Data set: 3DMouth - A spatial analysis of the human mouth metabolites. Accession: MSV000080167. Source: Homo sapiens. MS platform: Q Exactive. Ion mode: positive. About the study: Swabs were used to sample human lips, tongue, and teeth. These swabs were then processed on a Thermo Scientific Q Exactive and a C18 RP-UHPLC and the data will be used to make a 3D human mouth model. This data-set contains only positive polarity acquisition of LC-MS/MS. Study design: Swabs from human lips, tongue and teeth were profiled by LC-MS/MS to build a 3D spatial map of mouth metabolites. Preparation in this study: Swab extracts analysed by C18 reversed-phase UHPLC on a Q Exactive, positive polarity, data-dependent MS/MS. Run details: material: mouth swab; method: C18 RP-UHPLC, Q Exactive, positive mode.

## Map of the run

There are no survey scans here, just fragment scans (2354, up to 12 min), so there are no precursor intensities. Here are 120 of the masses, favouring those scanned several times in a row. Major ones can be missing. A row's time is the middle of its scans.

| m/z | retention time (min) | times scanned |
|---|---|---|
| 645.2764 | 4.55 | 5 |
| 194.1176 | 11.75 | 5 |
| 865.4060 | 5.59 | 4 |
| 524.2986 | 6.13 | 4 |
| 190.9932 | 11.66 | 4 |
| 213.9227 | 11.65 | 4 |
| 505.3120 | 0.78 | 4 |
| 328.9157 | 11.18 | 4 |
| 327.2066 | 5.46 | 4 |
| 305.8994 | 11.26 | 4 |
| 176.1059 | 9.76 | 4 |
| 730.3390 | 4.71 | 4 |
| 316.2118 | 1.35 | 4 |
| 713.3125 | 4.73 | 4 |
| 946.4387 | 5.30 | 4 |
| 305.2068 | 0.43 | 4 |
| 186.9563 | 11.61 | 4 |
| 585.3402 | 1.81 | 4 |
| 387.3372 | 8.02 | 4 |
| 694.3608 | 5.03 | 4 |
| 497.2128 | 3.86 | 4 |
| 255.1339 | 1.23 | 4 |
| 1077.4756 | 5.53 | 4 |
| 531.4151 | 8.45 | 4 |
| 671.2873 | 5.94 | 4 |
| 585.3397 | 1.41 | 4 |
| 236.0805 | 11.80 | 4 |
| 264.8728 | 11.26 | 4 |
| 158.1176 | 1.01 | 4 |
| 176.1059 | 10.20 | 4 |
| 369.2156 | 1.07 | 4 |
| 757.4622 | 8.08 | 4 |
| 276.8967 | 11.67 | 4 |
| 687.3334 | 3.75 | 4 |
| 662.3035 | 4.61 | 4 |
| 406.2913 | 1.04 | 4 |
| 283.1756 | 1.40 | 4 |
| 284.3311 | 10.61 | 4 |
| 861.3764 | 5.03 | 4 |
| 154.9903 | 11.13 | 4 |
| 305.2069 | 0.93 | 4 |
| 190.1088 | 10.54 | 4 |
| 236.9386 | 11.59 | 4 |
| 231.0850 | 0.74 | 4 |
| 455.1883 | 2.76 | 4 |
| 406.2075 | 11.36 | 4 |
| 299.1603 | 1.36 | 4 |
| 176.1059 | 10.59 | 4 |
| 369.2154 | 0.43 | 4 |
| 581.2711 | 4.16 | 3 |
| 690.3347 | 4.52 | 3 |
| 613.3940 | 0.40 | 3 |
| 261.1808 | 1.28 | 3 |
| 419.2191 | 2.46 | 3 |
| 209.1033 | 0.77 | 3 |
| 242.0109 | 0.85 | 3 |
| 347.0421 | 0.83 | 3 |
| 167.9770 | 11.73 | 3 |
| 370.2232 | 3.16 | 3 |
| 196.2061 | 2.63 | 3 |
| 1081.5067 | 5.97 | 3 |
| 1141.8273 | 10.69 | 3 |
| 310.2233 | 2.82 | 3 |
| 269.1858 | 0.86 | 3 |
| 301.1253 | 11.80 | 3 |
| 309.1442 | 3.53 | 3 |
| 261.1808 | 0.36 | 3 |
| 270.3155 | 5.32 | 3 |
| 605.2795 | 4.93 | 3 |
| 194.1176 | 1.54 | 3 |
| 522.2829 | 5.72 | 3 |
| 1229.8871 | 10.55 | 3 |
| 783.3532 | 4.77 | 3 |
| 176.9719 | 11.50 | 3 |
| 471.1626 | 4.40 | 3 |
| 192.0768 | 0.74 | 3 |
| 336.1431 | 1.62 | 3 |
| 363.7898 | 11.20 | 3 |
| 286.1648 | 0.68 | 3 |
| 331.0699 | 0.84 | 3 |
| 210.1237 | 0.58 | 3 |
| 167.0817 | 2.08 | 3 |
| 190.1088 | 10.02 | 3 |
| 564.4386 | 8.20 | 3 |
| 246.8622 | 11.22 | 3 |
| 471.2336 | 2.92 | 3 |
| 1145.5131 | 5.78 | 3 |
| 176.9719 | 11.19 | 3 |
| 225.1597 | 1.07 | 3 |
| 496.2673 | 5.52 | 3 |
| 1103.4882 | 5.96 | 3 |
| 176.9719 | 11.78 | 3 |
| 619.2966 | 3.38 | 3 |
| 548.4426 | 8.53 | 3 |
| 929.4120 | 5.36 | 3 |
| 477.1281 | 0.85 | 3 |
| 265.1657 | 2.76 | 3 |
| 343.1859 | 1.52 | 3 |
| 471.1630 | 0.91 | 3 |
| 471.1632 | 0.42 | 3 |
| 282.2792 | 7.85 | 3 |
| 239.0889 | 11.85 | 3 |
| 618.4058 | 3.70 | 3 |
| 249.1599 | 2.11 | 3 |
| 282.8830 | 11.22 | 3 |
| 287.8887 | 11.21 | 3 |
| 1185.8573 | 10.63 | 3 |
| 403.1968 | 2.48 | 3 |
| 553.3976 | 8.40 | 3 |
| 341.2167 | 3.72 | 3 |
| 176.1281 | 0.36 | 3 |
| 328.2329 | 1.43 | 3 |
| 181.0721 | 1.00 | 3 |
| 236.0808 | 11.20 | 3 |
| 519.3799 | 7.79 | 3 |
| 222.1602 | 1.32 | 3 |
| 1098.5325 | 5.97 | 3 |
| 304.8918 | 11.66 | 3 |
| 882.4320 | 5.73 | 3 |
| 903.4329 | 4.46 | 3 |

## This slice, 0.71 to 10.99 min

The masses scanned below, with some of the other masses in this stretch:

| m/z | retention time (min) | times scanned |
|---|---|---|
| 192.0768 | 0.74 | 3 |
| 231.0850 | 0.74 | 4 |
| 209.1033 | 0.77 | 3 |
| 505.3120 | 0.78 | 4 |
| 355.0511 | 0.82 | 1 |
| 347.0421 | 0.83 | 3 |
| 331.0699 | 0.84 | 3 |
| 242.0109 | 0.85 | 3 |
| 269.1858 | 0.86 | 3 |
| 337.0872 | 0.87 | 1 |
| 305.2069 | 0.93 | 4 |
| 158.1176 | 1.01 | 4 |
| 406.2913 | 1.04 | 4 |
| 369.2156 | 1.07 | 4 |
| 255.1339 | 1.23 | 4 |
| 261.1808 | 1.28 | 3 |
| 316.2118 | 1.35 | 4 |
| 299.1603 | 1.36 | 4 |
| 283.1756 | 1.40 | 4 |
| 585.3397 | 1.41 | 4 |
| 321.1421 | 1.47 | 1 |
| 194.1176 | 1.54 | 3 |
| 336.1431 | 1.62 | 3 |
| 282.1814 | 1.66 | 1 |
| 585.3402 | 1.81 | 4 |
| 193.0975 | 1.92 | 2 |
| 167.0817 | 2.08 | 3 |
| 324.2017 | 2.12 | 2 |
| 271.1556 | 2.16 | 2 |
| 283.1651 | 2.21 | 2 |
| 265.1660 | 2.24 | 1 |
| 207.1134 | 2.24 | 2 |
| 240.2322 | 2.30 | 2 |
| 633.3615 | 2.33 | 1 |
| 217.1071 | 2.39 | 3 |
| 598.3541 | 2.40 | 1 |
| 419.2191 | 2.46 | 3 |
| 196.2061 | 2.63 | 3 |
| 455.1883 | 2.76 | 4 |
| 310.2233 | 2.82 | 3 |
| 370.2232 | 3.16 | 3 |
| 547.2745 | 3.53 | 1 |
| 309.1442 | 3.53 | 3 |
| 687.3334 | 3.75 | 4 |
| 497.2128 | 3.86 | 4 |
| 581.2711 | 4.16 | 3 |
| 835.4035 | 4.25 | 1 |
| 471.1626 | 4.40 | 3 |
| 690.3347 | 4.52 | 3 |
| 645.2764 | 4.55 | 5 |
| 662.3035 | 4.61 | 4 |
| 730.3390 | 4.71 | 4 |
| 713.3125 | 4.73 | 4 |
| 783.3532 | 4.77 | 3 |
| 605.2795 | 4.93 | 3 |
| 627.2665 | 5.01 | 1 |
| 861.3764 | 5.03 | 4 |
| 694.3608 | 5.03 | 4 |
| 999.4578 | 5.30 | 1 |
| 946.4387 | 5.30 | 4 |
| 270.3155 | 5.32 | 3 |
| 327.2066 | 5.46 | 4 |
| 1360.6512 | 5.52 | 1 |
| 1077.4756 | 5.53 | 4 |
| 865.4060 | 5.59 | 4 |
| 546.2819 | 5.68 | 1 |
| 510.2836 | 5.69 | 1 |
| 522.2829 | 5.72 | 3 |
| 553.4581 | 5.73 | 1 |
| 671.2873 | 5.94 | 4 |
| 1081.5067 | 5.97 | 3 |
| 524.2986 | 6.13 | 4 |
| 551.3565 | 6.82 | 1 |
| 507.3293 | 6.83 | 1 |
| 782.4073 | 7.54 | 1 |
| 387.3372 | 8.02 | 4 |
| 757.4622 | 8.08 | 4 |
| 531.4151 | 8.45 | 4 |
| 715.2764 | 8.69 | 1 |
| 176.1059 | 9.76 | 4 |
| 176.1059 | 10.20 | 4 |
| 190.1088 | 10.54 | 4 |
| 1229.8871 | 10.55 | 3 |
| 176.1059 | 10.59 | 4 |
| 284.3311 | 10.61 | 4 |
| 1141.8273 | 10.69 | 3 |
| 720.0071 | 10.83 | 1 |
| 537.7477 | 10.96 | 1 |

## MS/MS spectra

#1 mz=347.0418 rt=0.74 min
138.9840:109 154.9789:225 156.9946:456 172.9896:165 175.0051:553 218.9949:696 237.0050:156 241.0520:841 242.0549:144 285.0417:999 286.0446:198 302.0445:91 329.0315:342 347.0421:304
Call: Reads as metal adduct ion. Estimated probability 0.59.

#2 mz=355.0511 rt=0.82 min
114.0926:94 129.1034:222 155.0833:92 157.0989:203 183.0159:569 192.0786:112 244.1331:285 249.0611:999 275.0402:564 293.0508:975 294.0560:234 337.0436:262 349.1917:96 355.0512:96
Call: Low-mass fragments fit 129.1034 C6H13N2O+, 114.0926 C6H12NO+. Ranked ion formulas (unconfirmed): C15H16ClN2O4S+ 0.16.

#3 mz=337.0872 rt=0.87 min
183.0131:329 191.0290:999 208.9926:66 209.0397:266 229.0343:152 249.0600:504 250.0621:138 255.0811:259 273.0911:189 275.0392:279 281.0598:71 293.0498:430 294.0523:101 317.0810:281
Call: Losses from the precursor: HF to 317.0810, C6H10O4 to 191.0290.

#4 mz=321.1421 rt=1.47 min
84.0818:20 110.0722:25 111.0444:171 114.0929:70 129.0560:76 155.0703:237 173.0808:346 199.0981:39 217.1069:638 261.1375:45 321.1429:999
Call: Low-mass fragments fit 114.0929 C6H12NO+. Ranked ion formulas (unconfirmed): C16H21N2O5+ 0.12.

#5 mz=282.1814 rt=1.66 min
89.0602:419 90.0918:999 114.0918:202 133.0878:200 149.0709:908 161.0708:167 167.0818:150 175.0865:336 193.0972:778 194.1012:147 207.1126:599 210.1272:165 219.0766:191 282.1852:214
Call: Ranked ion formulas (unconfirmed): C14H24N3O3+ 0.56. If right, neutral C14H23N3O3, [M+H]+. If C14H24N3O3+: peaks explained: 207.1126 C11H15N2O2+, 193.0972 C10H13N2O2+, 167.0818 C8H11N2O2+, 149.0709 C8H9N2O+, 114.0918 C6H12NO+, 90.0918 C4H12NO+.

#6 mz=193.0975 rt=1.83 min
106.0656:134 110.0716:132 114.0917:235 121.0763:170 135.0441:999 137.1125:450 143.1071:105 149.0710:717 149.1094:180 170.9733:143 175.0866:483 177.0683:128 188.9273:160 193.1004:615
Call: Losses from the precursor: H2O to 175.0866. Ranked ion formulas (unconfirmed): C10H13N2O2+ 0.91. If right, neutral C10H12N2O2, [M+H]+. If C10H13N2O2+: assigned product ions: 175.0866 C10H11N2O+, 149.0710 C8H9N2O+, 135.0441 C8H7O2+, 121.0763 C7H9N2+, 106.0656 C7H8N+.

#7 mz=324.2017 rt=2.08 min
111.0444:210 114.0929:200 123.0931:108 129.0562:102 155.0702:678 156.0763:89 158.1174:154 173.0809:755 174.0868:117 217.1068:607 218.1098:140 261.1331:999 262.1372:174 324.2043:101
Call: Composition C14H30NO7+; not identified further. Estimated probability 0.97.
Fragment ions:
111.0444 = C6H7O2+
129.0562 = C6H9O3+
158.1174 = C8H16NO2+
261.1331 = C12H21O6+
324.2043 = precursor

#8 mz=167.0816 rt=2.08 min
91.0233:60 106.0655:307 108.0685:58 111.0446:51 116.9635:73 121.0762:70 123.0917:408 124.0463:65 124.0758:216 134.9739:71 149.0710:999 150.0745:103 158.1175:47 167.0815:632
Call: Ion C8H11N2O2+, likely [M+H]+ of C8H10N2O2; structure open. Estimated probability 0.95.
Fragment ions:
106.0655 = C7H8N+ (loss of CH3NO2)
111.0446 = C6H7O2+ (loss of C2H4N2)
121.0762 = C7H9N2+ (loss of CH2O2)
123.0917 = C7H11N2+ (loss of CO2)
124.0758 = C7H10NO+ (loss of HNCO)
149.0710 = C8H9N2O+ (loss of H2O)
167.0815 = precursor

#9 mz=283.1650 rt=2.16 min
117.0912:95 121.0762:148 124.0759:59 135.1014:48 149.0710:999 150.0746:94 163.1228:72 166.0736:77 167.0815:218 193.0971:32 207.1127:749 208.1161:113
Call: Ion C14H23N2O4+, likely [M+H]+ of C14H22N2O4; structure open. Estimated probability 0.99.
Fragment ions:
117.0912 = C6H13O2+
121.0762 = C7H9N2+
124.0759 = C7H10NO+
135.1014 = C6H15O3+
149.0710 = C8H9N2O+
163.1228 = C10H15N2+
167.0815 = C8H11N2O2+
207.1127 = C11H15N2O2+ (loss of C3H8O2)

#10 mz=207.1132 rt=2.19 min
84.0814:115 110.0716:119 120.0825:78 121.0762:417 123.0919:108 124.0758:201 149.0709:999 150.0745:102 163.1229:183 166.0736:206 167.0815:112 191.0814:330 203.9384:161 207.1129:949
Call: Composition C11H15N2O2+; not identified further. Estimated probability 1.00. Likely class: Benzene and substituted derivatives.
Fragment ions:
84.0814 = C5H10N+
120.0825 = C8H10N+ (loss of C3H5NO2)
121.0762 = C7H9N2+ (loss of C4H6O2)
123.0919 = C7H11N2+ (loss of C4H4O2)
124.0758 = C7H10NO+ (loss of C4H5NO)
149.0709 = C8H9N2O+ (loss of C3H6O)
163.1229 = C10H15N2+ (loss of CO2)
167.0815 = C8H11N2O2+ (loss of C3H4)
191.0814 = C10H11N2O2+ (loss of CH4)
207.1129 = precursor

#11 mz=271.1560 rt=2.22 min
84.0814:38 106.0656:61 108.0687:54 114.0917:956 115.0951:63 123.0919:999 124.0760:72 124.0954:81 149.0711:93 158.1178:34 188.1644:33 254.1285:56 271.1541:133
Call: Ion C15H19N4O+, likely [M+H]+ of C15H18N4O; structure open. Estimated probability 0.80. Likely class: Benzene and substituted derivatives.
Fragment ions:
106.0656 = C7H8N+
114.0917 = C6H12NO+
123.0919 = C7H11N2+
124.0760 = C7H10NO+
149.0711 = C8H9N2O+
254.1285 = C15H16N3O+ (loss of NH3)
271.1541 = precursor
Ranked candidates for C15H18N4O [M+H]+:
1,3-bis(3-amino-4-methylphenyl)urea, Cc1ccc(NC(=O)Nc2ccc(C)c(N)c2)cc1N, p=16%
1,3-bis(5-amino-2-methylphenyl)urea, Cc1ccc(N)cc1NC(=O)Nc1cc(N)ccc1C, p=14%
not listed, p=70%

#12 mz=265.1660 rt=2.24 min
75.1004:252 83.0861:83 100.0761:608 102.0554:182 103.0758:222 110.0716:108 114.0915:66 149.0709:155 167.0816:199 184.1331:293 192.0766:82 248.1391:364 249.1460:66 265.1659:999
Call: Composition C13H21N4O2+; not identified further. Estimated probability 0.92. Likely class: Benzene and substituted derivatives.
Fragment ions:
83.0861 = C6H11+
100.0761 = C5H10NO+
102.0554 = C4H8NO2+
103.0758 = C5H11O2+
110.0716 = C5H8N3+
114.0915 = C6H12NO+
149.0709 = C8H9N2O+
167.0816 = C8H11N2O2+ (loss of C5H10N2)
184.1331 = C10H18NO2+ (loss of C3H3N3)
192.0766 = C9H10N3O2+ (loss of C4H11N)
248.1391 = C13H18N3O2+ (loss of NH3)
265.1659 = precursor

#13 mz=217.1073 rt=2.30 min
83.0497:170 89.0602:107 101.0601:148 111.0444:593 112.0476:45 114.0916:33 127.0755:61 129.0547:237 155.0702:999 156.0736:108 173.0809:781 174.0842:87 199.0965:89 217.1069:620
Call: Composition C10H17O5+; not identified further. Estimated probability 0.99.
Fragment ions:
83.0497 = C5H7O+
89.0602 = C4H9O2+
101.0601 = C5H9O2+
111.0444 = C6H7O2+
127.0755 = C7H11O2+ (loss of C3H6O3)
129.0547 = C6H9O3+ (loss of C4H8O2)
199.0965 = C10H15O4+ (loss of H2O)
217.1069 = precursor

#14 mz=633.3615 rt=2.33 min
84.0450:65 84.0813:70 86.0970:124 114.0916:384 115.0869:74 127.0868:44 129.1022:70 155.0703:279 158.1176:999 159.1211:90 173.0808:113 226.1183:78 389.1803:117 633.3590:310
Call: Low-mass fragments fit 115.0869 C5H11N2O+, 86.0970 C5H12N+, 84.0813 C5H10N+, 84.0450 C4H6NO+.

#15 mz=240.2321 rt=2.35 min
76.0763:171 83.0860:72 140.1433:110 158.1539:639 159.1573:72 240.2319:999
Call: Composition C15H30NO+; not identified further. Estimated probability 1.00. Likely class: Organonitrogen compounds.
Fragment ions:
76.0763 = C3H10NO+
83.0860 = C6H11+
140.1433 = C9H18N+
158.1539 = C9H20NO+ (loss of C6H10)
240.2319 = precursor

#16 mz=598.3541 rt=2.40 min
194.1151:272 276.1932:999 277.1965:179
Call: Ranked ion formulas (unconfirmed): C29H53NNaO10+ 0.18; C38H48NO5+ 0.16.

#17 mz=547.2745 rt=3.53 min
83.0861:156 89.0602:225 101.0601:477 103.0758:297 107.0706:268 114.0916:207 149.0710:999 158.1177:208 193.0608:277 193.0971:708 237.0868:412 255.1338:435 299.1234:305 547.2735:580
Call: Composition C24H44NaO12+; not identified further. Another ion of the same compound would help confirm this.

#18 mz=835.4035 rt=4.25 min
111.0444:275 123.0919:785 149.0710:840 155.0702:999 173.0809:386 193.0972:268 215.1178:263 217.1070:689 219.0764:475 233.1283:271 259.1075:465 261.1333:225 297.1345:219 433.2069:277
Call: Low-mass fragments fit 123.0919 C7H11N2+.

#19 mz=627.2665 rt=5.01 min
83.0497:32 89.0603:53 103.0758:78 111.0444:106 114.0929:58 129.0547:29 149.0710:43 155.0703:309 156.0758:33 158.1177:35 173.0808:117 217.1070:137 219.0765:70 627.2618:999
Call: Tentative composition C28H44NaO14+. Another ion of the same compound would help confirm this. Estimated probability 0.59.
Fragment ions:
83.0497 = C5H7O+
89.0603 = C4H9O2+
103.0758 = C5H11O2+
111.0444 = C6H7O2+
129.0547 = C6H9O3+
627.2618 = precursor

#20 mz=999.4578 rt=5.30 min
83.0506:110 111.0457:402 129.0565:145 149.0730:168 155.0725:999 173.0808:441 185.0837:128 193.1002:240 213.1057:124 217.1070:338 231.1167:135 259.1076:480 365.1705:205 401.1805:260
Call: Low-mass fragments fit 83.0506 C5H7O+.

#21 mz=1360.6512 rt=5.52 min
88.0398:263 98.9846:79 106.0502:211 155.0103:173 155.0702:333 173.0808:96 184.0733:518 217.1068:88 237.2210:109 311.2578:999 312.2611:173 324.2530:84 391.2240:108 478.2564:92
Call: Low-mass fragments fit 106.0502 C3H8NO3+, 88.0398 C3H6NO2+.

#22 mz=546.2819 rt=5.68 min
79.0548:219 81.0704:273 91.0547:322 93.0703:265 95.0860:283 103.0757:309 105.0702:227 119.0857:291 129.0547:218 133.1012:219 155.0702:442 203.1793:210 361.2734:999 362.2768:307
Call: Probably LPS 20:4, C26H44NO9P, as [M+H]+. Estimated probability 0.87.
Fragment ions:
79.0548 = C6H7+
81.0704 = C6H9+
91.0547 = C7H7+
93.0703 = C7H9+
95.0860 = C7H11+
103.0757 = C5H11O2+
105.0702 = C8H9+
119.0857 = C9H11+
129.0547 = C6H9O3+
133.1012 = C10H13+
203.1793 = C15H23+
361.2734 = C23H37O3+

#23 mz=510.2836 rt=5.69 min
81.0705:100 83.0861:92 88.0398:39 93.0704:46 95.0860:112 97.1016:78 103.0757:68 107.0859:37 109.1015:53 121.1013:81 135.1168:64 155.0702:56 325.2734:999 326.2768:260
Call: Composition C23H45NO9P+; not identified further. Estimated probability 0.95. Likely class: Glycerophospholipids.
Fragment ions:
81.0705 = C6H9+
83.0861 = C6H11+
93.0704 = C7H9+
95.0860 = C7H11+
97.1016 = C7H13+
103.0757 = C5H11O2+
109.1015 = C8H13+
121.1013 = C9H13+
135.1168 = C10H15+
325.2734 = C20H37O3+

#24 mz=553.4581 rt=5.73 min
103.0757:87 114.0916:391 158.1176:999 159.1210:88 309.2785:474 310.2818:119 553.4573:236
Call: Ranked ion formulas (unconfirmed): C32H61N2O5+ 0.31.

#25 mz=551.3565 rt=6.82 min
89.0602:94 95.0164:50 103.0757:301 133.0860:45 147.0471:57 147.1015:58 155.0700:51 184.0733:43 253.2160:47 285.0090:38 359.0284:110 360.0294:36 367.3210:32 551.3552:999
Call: Ion C29H52NaO8+, likely [M+Na]+ of C29H52O8; structure open. Estimated probability 0.89.
Fragment ions:
103.0757 = C5H11O2+
147.1015 = C7H15O3+
551.3552 = precursor

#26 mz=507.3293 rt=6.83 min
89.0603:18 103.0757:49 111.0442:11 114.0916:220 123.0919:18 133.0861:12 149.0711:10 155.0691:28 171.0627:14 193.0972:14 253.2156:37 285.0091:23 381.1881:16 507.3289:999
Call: Tentative composition C27H48NaO7+.

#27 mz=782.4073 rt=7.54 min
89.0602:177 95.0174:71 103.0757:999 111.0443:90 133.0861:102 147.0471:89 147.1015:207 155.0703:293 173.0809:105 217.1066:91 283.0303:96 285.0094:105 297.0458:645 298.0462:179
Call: Low-mass fragments fit 89.0602 C4H9O2+. Often a marker: 89.0602 (polyethylene glycol unit); isomers are possible.

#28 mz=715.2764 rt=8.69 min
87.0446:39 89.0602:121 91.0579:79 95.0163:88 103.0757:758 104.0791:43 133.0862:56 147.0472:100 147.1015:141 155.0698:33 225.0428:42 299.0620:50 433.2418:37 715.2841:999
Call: Low-mass fragments fit 89.0602 C4H9O2+, 87.0446 C4H7O2+. Often a marker: 89.0602 (polyethylene glycol unit); isomers are possible.

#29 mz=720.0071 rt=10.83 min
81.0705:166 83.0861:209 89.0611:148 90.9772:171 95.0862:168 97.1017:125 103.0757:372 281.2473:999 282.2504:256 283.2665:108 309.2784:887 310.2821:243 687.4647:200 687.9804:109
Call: Losses from the precursor: CH4O to 687.9804. Low-mass fragments fit 97.1017 C7H13+, 95.0862 C7H11+, 89.0611 C4H9O2+, 83.0861 C6H11+, 81.0705 C6H9+.

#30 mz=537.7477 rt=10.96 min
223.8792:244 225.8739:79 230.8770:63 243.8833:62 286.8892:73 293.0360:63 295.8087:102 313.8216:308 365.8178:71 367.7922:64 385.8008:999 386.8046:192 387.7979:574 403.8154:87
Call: Reads as inorganic or metal-containing ion. Estimated probability 0.80.

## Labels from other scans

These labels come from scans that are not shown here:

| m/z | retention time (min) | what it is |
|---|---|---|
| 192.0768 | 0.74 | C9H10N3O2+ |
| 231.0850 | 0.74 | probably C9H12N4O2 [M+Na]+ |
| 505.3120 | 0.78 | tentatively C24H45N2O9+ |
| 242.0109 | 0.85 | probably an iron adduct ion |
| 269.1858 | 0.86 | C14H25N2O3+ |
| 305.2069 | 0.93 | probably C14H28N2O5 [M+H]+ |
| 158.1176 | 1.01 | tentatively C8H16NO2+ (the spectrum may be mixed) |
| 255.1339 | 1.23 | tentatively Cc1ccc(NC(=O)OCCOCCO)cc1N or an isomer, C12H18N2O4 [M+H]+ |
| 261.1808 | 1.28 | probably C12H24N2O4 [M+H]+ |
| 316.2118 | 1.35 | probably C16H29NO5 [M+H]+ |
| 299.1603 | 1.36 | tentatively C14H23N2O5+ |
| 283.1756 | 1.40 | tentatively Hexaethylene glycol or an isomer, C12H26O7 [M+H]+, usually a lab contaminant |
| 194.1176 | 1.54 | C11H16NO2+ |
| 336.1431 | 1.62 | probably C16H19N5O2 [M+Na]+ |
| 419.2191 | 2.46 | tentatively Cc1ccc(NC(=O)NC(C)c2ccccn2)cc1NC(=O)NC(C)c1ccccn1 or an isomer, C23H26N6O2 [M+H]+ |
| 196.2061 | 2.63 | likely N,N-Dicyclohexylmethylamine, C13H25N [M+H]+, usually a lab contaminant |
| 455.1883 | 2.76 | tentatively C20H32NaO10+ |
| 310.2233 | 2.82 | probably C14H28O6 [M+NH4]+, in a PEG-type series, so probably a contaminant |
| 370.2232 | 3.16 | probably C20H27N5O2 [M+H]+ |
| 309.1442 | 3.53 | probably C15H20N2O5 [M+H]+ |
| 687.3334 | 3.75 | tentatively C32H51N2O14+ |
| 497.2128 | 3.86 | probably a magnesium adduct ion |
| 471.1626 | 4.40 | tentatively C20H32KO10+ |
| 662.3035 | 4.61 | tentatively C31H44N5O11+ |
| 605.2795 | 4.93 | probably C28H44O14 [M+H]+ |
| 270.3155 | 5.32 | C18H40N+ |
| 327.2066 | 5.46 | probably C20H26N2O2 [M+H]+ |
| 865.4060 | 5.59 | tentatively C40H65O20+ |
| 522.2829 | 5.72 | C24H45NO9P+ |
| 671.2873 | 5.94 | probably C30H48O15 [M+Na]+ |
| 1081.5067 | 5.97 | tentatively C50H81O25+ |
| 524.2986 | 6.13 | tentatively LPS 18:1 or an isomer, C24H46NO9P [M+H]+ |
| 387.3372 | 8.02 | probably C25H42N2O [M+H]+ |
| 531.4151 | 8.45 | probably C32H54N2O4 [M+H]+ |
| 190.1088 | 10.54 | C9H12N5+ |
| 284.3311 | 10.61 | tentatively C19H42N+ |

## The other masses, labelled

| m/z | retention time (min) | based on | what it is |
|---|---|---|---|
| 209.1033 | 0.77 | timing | probably [M+H]+ of the molecule that gives 231.0850 (C9H12N4O2) |
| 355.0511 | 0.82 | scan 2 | no label |
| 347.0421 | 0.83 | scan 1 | probably a metal adduct ion |
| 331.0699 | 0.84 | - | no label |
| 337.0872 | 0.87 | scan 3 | no label |
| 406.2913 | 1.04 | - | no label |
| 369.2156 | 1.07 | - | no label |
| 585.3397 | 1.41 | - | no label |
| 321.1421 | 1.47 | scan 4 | no label |
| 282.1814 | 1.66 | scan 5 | no label |
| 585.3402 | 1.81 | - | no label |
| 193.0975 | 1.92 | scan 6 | no label |
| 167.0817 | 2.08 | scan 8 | probably C8H10N2O2 [M+H]+ |
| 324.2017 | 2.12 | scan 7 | C14H30NO7+ |
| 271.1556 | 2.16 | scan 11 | probably C15H18N4O [M+H]+ |
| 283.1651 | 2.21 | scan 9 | probably C14H22N2O4 [M+H]+ |
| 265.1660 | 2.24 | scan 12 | C13H21N4O2+ |
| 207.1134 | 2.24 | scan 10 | C11H15N2O2+ |
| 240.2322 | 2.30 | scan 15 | C15H30NO+ |
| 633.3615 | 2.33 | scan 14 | no label |
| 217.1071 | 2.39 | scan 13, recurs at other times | C10H17O5+ (perhaps background, or a peak's tail) |
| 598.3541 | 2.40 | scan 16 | no label |
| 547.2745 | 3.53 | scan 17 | probably C24H44NaO12+ |
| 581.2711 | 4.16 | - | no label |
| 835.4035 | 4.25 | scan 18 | no label |
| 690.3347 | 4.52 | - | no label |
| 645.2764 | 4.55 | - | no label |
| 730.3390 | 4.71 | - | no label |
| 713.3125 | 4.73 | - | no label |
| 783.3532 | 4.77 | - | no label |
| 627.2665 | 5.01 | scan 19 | tentatively C28H44NaO14+ |
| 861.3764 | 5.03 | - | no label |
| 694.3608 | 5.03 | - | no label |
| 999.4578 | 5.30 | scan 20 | no label |
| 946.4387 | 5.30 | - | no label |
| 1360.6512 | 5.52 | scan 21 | no label |
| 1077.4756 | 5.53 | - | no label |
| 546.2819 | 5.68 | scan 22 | likely LPS 20:4, C26H44NO9P [M+H]+ |
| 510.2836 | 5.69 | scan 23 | C23H45NO9P+ |
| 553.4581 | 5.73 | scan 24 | no label |
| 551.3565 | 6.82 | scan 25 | probably C29H52O8 [M+Na]+ |
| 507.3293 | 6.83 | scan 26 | tentatively C27H48NaO7+ |
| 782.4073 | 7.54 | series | probably a PEG-type polymer or detergent, in a series with steps of C2H4O |
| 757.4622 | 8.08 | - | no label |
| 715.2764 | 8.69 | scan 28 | no label |
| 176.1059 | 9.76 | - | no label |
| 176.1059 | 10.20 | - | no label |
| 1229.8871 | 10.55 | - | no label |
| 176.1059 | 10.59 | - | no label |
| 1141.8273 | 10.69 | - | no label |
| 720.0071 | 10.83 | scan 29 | no label |
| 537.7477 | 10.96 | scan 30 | probably an inorganic or metal-containing ion |

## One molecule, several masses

- At 0.74 min, 2 masses probably come from one molecule, C9H12N4O2: 231.0850 [M+Na]+ and 209.1033 [M+H]+.